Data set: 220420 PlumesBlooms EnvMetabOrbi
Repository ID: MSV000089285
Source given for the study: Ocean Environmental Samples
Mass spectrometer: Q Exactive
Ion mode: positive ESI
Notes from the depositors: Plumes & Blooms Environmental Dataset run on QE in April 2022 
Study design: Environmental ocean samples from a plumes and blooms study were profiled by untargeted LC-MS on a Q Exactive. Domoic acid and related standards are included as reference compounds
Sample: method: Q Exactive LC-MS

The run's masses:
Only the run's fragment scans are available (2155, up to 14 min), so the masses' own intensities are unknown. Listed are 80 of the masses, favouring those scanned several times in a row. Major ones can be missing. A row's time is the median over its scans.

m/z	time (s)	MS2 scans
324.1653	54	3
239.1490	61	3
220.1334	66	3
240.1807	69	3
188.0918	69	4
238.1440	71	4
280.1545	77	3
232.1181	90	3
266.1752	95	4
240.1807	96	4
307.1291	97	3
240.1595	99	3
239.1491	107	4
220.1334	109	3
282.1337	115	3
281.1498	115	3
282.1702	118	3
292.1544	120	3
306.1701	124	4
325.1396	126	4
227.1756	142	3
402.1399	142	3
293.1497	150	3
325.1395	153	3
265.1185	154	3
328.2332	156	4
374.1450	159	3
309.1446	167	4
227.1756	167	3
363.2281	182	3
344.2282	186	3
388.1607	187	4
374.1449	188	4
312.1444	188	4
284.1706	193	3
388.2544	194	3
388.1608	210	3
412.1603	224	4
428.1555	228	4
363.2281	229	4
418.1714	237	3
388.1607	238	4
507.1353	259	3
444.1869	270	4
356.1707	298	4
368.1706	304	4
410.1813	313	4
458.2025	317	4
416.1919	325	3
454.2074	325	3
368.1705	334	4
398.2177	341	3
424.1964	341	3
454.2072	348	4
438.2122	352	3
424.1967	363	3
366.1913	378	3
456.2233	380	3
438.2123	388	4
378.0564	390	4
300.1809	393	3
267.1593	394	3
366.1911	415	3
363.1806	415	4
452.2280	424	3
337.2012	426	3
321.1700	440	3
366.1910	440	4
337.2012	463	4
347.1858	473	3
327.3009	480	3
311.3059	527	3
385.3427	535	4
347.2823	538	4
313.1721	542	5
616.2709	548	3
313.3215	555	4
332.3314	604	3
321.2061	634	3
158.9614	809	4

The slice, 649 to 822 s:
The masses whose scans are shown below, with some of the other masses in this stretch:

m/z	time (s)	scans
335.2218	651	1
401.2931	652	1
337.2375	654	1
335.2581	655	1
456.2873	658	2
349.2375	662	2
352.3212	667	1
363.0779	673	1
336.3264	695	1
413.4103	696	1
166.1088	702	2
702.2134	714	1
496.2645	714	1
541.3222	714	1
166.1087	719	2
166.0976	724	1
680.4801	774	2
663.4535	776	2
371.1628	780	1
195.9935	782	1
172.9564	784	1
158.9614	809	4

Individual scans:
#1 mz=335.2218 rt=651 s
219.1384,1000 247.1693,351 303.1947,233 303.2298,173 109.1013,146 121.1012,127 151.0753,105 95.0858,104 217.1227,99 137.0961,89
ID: Neutral losses: CH4O to 303.1947. Ion C20H31O4+, likely [M+H]+ of C20H30O4; structure open.

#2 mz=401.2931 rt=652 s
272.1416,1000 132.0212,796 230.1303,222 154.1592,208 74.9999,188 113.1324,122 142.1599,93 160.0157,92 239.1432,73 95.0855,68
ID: Small ions: 154.1592 C10H20N+, 113.1324 C8H17+, 95.0855 C7H11+.

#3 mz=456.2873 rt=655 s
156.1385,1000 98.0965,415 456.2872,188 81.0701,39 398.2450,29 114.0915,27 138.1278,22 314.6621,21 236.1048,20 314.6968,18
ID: Small ions: 156.1385 C9H18NO+, 98.0965 C6H12N+. Formula candidates: C24H43NO5P+, score 0.28.

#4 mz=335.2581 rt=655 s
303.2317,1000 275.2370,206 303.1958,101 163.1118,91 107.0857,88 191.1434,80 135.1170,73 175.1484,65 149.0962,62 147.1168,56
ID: Ion C21H35O3+, likely [M+H]+ of C21H34O3; structure open.

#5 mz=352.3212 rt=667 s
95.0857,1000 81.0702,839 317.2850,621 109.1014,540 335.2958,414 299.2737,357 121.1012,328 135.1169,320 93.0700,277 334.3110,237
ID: Ion formula C22H42NO2+; adduct and structure open.

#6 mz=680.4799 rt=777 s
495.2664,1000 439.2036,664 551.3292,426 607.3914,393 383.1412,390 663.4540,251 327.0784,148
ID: Neutral losses: NH3 to 663.4540. Likely Tris(2,4-di-tert-butylphenyl)phosphate, CC(C)(C)c1ccc(OP(=O)(Oc2ccc(C(C)(C)C)cc2C(C)(C)C)Oc2ccc(C(C)(C)C)cc2C(C)(C)C)c(C(C)(C)C)c1 (C42H63O4P, [M+NH4]+). Class: Organic phosphoric acids and derivatives.
Structure candidates for C42H63O4P [M+NH4]+, most likely first:
  Tris(2,4-di-tert-butylphenyl)phosphate, CC(C)(C)c1ccc(OP(=O)(Oc2ccc(C(C)(C)C)cc2C(C)(C)C)Oc2ccc(C(C)(C)C)cc2C(C)(C)C)c(C(C)(C)C)c1, p=84%
  not listed, p=16%

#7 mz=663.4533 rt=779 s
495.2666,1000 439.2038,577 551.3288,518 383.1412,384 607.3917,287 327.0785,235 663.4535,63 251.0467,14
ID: Appears at about the same time as scan 6, and the two masses fit one molecule, C42H63O4P, as [M+NH4]+ there and [M+H]+ here. Neutral formula C42H63O4P ([M+H]+); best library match Tris(2,4-di-tert-butylphenyl)phosphate, SMILES CC(C)(C)c1ccc(OP(=O)(Oc2ccc(C(C)(C)C)cc2C(C)(C)C)Oc2ccc(C(C)(C)C)cc2C(C)(C)C)c(C(C)(C)C)c1.

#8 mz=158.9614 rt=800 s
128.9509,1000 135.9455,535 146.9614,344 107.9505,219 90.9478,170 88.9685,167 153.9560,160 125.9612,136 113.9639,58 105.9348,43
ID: Reads as salt cluster ion.

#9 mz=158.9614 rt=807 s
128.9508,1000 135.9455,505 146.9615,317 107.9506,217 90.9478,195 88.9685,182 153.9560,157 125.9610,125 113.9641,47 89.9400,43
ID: Reads as salt cluster ion.

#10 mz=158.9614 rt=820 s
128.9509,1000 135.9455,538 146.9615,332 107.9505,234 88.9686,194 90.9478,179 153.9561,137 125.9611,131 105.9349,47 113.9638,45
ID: Reads as salt cluster ion.

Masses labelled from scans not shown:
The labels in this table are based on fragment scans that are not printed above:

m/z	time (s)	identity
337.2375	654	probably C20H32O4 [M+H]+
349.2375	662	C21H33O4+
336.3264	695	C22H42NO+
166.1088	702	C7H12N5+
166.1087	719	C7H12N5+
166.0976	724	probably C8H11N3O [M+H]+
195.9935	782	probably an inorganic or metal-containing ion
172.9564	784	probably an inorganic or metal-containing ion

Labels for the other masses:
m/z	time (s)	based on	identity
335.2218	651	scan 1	probably C20H30O4 [M+H]+
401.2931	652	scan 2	unknown
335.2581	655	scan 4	probably C21H34O3 [M+H]+
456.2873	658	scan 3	unknown
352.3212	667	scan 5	C22H42NO2+
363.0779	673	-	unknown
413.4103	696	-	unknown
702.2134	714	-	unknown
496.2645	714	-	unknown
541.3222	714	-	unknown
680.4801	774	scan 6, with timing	probably [M+NH4]+ of the molecule that gives 663.4535 (putatively Tris(2,4-di-tert-butylphenyl)phosphate), usually a lab contaminant
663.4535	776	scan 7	putatively Tris(2,4-di-tert-butylphenyl)phosphate, C42H63O4P [M+H]+, usually a lab contaminant
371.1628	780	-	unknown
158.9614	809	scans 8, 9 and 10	probably a salt cluster ion

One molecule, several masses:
- At 776 s, 2 masses probably come from one molecule, putatively Tris(2,4-di-tert-butylphenyl)phosphate (C42H63O4P), usually a lab contaminant: 663.4535 [M+H]+ and 680.4801 [M+NH4]+.